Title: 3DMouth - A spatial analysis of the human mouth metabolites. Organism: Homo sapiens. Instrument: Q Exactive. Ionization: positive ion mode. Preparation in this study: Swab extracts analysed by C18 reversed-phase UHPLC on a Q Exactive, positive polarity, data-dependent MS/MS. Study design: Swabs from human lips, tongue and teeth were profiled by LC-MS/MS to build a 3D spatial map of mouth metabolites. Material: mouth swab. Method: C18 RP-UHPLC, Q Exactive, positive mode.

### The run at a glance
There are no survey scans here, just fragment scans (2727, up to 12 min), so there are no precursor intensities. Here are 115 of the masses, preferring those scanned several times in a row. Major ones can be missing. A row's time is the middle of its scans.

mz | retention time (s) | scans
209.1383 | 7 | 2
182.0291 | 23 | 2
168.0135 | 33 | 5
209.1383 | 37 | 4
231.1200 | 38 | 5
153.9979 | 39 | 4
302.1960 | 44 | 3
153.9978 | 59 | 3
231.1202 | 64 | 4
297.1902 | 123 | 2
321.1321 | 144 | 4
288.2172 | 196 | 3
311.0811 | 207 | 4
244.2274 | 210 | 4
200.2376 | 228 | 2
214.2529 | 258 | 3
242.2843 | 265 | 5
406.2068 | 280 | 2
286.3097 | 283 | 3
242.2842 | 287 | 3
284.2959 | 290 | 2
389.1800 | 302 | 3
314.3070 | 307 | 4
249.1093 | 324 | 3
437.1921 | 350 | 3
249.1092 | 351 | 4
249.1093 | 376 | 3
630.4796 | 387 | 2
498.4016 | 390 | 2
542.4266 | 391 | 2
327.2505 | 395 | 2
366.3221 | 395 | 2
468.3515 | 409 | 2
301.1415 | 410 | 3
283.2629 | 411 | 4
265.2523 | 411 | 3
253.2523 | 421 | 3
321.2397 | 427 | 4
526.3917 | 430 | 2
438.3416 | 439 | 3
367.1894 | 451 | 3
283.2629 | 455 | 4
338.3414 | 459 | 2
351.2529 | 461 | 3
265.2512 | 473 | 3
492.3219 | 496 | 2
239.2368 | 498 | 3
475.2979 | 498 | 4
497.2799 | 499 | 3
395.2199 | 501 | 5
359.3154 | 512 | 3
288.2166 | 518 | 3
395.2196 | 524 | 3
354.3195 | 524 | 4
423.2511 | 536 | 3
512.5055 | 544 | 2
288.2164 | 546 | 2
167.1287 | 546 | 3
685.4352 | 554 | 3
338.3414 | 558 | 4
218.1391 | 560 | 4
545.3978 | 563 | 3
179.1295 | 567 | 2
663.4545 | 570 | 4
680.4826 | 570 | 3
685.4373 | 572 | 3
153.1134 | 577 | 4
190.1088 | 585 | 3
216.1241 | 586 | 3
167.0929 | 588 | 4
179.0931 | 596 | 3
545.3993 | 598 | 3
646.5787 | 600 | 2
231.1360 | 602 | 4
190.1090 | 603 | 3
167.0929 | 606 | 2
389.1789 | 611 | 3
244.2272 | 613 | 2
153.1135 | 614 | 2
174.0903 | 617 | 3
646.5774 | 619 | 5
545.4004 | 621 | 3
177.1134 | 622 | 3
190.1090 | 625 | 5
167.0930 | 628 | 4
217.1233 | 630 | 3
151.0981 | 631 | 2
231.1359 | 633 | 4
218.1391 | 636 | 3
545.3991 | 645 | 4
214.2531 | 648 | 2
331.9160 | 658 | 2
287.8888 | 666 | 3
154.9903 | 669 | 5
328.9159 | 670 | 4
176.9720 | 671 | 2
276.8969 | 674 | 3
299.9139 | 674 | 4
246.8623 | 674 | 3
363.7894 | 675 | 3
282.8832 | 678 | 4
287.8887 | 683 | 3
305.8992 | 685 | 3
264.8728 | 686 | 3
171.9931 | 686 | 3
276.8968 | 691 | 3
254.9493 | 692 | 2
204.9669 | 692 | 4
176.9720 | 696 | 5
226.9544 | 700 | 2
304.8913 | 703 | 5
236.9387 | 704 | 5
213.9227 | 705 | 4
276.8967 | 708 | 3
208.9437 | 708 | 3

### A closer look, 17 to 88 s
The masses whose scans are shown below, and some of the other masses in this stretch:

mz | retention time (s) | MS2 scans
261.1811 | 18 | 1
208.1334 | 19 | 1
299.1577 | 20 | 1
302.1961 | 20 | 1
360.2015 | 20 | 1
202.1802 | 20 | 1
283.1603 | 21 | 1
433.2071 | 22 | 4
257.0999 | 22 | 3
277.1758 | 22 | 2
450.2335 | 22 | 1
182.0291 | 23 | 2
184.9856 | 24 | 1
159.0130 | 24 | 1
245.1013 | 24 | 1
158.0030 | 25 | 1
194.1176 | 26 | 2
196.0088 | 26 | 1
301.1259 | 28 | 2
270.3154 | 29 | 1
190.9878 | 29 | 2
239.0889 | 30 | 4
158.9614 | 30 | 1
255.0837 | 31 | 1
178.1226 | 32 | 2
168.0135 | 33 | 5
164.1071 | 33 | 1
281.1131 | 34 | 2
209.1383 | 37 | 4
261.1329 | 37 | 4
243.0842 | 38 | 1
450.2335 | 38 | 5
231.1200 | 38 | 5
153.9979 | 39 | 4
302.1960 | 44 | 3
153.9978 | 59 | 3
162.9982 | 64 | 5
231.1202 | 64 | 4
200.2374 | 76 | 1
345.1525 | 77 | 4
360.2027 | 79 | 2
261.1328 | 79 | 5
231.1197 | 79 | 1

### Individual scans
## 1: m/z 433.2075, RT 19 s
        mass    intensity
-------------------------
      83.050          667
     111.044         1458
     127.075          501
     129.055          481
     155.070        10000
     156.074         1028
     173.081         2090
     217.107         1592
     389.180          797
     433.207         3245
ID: Tentatively 1,4,7,14,17,20-hexaoxacyclohexacosane-8,13,21,26-tetrone, O=C1CCCCC(=O)OCCOCCOC(=O)CCCCC(=O)OCCOCCO1 (C20H32O10, [M+H]+). Class: Carboxylic acids and derivatives.
Peaks:
- 83.050 C5H7O+
- 111.044 C6H7O2+
- 127.075 C7H11O2+
- 129.055 C6H9O3+
- 173.081 C8H13O4+
- 217.107 C10H17O5+
- 389.180 C18H29O9+ (C2H4O lost)
- 433.207 C20H33O10+ (precursor)
Possible structures for C20H32O10 [M+H]+ (probability):
- 1,4,7,14,17,20-hexaoxacyclohexacosane-8,13,21,26-tetrone, O=C1CCCCC(=O)OCCOCCOC(=O)CCCCC(=O)OCCOCCO1, p=0.67
- something else, p=0.33

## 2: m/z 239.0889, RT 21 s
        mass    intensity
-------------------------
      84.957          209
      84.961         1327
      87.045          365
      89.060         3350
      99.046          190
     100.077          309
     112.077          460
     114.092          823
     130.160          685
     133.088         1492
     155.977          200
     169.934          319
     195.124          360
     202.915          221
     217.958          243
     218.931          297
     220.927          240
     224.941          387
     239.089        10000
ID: Reads as inorganic or metal-containing ion. A better scan would help confirm this.

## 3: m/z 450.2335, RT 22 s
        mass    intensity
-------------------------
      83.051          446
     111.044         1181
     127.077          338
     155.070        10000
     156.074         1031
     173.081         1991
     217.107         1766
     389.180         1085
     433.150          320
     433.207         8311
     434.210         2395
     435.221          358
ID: Likely 1,4,7,14,17,20-hexaoxacyclohexacosane-8,13,21,26-tetrone, O=C1CCCCC(=O)OCCOCCOC(=O)CCCCC(=O)OCCOCCO1 (C20H32O10, [M+NH4]+). Class: Carboxylic acids and derivatives.
Peaks:
- 83.051 C5H7O+
- 111.044 C6H7O2+
- 173.081 C8H13O4+
- 217.107 C10H17O5+
- 389.180 C18H29O9+ (C2H7NO lost)
- 433.207 C20H33O10+ (NH3 lost)
Possible structures for C20H32O10 [M+NH4]+ (probability):
- 1,4,7,14,17,20-hexaoxacyclohexacosane-8,13,21,26-tetrone, O=C1CCCCC(=O)OCCOCCOC(=O)CCCCC(=O)OCCOCCO1, p=0.74
- something else, p=0.26

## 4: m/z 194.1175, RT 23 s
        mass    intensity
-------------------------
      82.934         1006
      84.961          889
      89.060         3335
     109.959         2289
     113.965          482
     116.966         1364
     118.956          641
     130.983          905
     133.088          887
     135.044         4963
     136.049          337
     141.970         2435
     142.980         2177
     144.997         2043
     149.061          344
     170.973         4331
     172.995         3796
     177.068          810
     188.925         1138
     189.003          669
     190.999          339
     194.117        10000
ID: Ion formula probably C11H16NO2+. Some main peaks are unassigned, so the spectrum may be mixed.

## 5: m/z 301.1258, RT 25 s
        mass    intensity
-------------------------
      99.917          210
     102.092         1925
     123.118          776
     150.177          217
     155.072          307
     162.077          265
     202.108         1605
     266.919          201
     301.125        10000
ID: Small ions: 123.118 C9H15+.

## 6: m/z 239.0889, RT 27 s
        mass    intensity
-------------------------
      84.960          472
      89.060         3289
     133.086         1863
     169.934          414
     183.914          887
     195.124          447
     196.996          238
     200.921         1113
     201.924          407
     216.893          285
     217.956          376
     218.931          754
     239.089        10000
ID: Reads as inorganic or metal-containing ion. A better scan would help confirm this.

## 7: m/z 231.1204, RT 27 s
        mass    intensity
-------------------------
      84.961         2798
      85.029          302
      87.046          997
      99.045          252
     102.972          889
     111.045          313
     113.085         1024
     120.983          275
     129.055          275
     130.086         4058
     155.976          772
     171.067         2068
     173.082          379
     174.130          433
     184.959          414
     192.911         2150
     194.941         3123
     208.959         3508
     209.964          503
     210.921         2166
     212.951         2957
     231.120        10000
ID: Ion formula probably C9H20NaO5+. A better scan would help confirm this. Some main peaks are unassigned, so the spectrum may be mixed.

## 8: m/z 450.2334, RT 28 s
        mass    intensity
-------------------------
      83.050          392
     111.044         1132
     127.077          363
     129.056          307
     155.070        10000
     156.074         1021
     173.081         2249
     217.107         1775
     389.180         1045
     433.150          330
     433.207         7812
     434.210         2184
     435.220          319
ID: Likely 1,4,7,14,17,20-hexaoxacyclohexacosane-8,13,21,26-tetrone, O=C1CCCCC(=O)OCCOCCOC(=O)CCCCC(=O)OCCOCCO1 (C20H32O10, [M+NH4]+). Class: Carboxylic acids and derivatives.
Peaks:
- 111.044 C6H7O2+
- 173.081 C8H13O4+
- 217.107 C10H17O5+
- 389.180 C18H29O9+ (C2H7NO lost)
- 433.207 C20H33O10+ (NH3 lost)
Possible structures for C20H32O10 [M+NH4]+ (probability):
- 1,4,7,14,17,20-hexaoxacyclohexacosane-8,13,21,26-tetrone, O=C1CCCCC(=O)OCCOCCOC(=O)CCCCC(=O)OCCOCCO1, p=0.74
- something else, p=0.26

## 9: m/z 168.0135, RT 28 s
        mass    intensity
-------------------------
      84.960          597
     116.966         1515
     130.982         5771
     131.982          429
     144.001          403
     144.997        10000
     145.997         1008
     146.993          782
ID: Reads as inorganic or metal-containing ion. A better scan would help confirm this.

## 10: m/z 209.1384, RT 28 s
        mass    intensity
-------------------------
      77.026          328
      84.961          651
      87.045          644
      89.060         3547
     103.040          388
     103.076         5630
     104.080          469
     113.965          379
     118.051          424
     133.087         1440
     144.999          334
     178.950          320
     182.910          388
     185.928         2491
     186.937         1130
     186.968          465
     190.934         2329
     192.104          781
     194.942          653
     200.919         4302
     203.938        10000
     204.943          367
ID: Ion formula C9H21O5+; adduct and structure open. Some main peaks are unassigned, so the spectrum may be mixed.

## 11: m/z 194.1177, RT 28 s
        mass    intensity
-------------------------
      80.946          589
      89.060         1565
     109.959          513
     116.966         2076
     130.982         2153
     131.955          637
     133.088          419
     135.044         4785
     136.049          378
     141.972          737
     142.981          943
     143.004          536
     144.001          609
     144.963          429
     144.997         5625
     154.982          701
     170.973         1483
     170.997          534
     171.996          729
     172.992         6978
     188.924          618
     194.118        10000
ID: Ion formula probably C11H16NO2+. Some main peaks are unassigned, so the spectrum may be mixed.

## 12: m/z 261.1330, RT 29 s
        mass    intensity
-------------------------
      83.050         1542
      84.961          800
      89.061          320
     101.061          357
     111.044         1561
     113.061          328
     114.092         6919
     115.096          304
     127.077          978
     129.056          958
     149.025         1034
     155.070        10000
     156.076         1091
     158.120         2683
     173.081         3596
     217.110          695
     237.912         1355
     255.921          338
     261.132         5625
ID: Probably not a sample metabolite as such: magnesium adduct ion, MgC12H19N3O2+.

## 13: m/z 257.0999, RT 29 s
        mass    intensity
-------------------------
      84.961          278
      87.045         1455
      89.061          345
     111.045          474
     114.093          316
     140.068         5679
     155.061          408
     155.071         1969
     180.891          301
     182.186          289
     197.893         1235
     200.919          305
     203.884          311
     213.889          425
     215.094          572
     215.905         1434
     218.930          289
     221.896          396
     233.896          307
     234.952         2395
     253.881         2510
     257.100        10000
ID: Ion formula C10H18NaO6+; adduct and structure open. Another ion of the same compound would help confirm this.

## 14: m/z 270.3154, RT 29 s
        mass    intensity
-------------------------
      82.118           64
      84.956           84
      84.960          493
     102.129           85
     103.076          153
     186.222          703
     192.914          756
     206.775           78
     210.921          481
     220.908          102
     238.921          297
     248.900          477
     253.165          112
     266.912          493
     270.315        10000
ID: Ion formula C18H40N+; adduct and structure open. A better scan would help confirm this.

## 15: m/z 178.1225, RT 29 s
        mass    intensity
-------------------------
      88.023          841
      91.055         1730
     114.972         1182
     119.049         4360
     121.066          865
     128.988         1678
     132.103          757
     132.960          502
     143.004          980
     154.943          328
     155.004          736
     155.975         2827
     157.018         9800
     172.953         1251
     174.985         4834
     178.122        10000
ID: Ion formula probably C11H16NO+. A better scan would help confirm this. Some main peaks are unassigned, so the spectrum may be mixed.

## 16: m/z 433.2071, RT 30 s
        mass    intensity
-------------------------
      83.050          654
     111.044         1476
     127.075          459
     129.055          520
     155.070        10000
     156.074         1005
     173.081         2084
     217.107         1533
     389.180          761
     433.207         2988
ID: Tentatively 1,4,7,14,17,20-hexaoxacyclohexacosane-8,13,21,26-tetrone, O=C1CCCCC(=O)OCCOCCOC(=O)CCCCC(=O)OCCOCCO1 (C20H32O10, [M+H]+). Class: Carboxylic acids and derivatives.
Peaks:
- 83.050 C5H7O+
- 111.044 C6H7O2+
- 127.075 C7H11O2+
- 129.055 C6H9O3+
- 173.081 C8H13O4+
- 217.107 C10H17O5+
- 389.180 C18H29O9+ (C2H4O lost)
- 433.207 C20H33O10+ (precursor)
Possible structures for C20H32O10 [M+H]+ (probability):
- 1,4,7,14,17,20-hexaoxacyclohexacosane-8,13,21,26-tetrone, O=C1CCCCC(=O)OCCOCCOC(=O)CCCCC(=O)OCCOCCO1, p=0.67
- something else, p=0.33

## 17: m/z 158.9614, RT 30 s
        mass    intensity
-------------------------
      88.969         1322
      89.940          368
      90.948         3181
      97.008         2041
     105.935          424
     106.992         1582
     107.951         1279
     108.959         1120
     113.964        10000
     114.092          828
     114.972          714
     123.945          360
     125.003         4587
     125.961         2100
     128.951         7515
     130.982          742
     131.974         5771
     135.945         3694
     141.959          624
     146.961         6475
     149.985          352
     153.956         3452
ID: Reads as salt cluster ion.

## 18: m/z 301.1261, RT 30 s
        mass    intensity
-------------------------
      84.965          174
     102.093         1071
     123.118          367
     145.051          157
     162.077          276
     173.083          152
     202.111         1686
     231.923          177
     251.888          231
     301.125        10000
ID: Small ions: 123.118 C9H15+.

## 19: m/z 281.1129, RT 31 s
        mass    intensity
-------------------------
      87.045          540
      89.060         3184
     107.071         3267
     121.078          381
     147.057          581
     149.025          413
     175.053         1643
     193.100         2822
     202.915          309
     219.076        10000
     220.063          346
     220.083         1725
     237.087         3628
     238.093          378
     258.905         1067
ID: Ion formula probably C13H17N2O5+. A better scan would help confirm this.
Peaks:
- 87.045 C4H7O2+ (C9H10N2O3 lost)
- 89.060 C4H9O2+ (C9H8N2O3 lost)
- 107.071 C4H11O3+ (C9H6N2O2 lost)
- 147.057 C8H7N2O+ (C5H10O4 lost)
- 149.025 C8H5O3+ (C5H12N2O2 lost)
- 175.053 C9H7N2O2+ (C4H10O3 lost)
- 219.076 C11H11N2O3+ (C2H6O2 lost)
- 237.087 C11H13N2O4+ (C2H4O lost)
Possible structures for C13H18N2O6 [M+H-H2O]+ (probability):
- Cc1ccc(NC(=O)OCCO)cc1NC(=O)OCCO, p=0.16
- something else, p=0.84

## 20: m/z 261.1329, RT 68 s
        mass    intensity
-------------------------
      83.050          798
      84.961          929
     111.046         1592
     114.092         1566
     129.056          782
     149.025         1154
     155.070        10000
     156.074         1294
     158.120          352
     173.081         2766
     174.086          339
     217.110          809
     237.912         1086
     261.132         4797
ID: Probably not a sample metabolite as such: magnesium adduct ion, MgC12H19N3O2+.

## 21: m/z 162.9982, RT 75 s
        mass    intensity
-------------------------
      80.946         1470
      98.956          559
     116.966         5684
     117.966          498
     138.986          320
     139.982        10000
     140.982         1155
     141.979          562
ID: Reads as inorganic or metal-containing ion.

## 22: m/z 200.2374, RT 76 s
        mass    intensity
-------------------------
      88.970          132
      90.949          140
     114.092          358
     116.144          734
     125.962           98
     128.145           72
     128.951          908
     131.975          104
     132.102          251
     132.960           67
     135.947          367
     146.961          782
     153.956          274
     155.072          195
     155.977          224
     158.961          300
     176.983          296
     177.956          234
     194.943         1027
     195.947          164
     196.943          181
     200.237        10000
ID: Ion formula probably C13H30N+. A better scan would help confirm this.

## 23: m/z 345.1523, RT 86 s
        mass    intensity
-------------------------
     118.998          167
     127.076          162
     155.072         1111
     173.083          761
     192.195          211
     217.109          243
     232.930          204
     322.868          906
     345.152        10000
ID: Ion formula probably C14H26NaO8+. Another ion of the same compound would help confirm this.
Peaks:
- 118.998 C3H3O5+
- 127.076 C7H11O2+
- 173.083 C8H13O4+ (C6H13NaO4 lost)
- 217.109 C10H17O5+ (C4H9NaO3 lost)
- 345.152 C14H26NaO8+ (precursor)

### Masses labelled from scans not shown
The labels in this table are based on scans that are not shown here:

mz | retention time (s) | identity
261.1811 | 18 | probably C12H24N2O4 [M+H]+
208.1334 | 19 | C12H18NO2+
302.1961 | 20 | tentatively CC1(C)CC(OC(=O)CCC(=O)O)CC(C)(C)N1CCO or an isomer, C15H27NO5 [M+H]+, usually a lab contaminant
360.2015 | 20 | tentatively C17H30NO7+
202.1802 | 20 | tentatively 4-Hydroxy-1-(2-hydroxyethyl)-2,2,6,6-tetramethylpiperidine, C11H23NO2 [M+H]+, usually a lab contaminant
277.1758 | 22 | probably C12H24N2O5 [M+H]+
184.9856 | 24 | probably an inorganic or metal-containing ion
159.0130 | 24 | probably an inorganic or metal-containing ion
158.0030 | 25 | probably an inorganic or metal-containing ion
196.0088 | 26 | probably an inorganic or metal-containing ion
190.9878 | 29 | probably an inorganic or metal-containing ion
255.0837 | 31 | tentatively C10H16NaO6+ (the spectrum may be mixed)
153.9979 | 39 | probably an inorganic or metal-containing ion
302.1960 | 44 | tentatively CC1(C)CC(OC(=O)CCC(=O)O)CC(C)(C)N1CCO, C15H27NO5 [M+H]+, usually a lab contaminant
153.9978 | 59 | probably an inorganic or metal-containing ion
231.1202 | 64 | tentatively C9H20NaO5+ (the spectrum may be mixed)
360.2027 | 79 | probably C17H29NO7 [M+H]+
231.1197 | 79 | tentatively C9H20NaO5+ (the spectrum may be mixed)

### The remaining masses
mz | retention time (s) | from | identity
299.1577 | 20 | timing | probably [M+Na]+ of the molecule that gives 277.1758 (C12H24N2O5)
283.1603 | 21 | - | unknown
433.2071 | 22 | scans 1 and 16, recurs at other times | tentatively 1,4,7,14,17,20-hexaoxacyclohexacosane-8,13,21,26-tetrone, C20H32O10 [M+H]+, usually a lab contaminant (perhaps background, or a peak's tail)
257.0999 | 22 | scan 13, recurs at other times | probably C10H18NaO6+ (perhaps background, or a peak's tail)
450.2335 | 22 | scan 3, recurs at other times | likely 1,4,7,14,17,20-hexaoxacyclohexacosane-8,13,21,26-tetrone, C20H32O10 [M+NH4]+, usually a lab contaminant (perhaps background, or a peak's tail)
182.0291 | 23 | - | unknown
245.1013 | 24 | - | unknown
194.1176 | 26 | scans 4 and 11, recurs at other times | tentatively C11H16NO2+ (the spectrum may be mixed) (perhaps background, or a peak's tail)
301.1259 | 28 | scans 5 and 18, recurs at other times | unknown (perhaps background, or a peak's tail)
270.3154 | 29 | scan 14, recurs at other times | probably C18H40N+ (perhaps background, or a peak's tail)
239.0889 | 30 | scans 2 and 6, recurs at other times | probably an inorganic or metal-containing ion (perhaps background, or a peak's tail)
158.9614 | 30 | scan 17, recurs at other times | probably a salt cluster ion (perhaps background, or a peak's tail)
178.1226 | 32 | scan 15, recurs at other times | tentatively C11H16NO+ (the spectrum may be mixed) (perhaps background, or a peak's tail)
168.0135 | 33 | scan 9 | probably an inorganic or metal-containing ion
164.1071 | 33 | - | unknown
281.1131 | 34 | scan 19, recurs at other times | tentatively C13H17N2O5+ (perhaps background, or a peak's tail)
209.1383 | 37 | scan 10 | probably C9H21O5+ (the spectrum may be mixed)
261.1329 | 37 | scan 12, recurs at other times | probably a magnesium adduct ion (perhaps background, or a peak's tail)
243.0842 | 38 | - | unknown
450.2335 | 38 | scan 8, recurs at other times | likely 1,4,7,14,17,20-hexaoxacyclohexacosane-8,13,21,26-tetrone, C20H32O10 [M+NH4]+, usually a lab contaminant (perhaps background, or a peak's tail)
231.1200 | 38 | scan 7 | tentatively C9H20NaO5+ (the spectrum may be mixed)
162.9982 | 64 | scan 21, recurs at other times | probably an inorganic or metal-containing ion (perhaps background, or a peak's tail)
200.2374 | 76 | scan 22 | tentatively C13H30N+
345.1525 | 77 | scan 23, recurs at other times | tentatively C14H26NaO8+ (perhaps background, or a peak's tail)
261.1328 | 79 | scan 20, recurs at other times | probably a magnesium adduct ion (perhaps background, or a peak's tail)

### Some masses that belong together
- At 22 s, 2 masses probably come from one molecule, C12H24N2O5: 277.1758 [M+H]+ and 299.1577 [M+Na]+.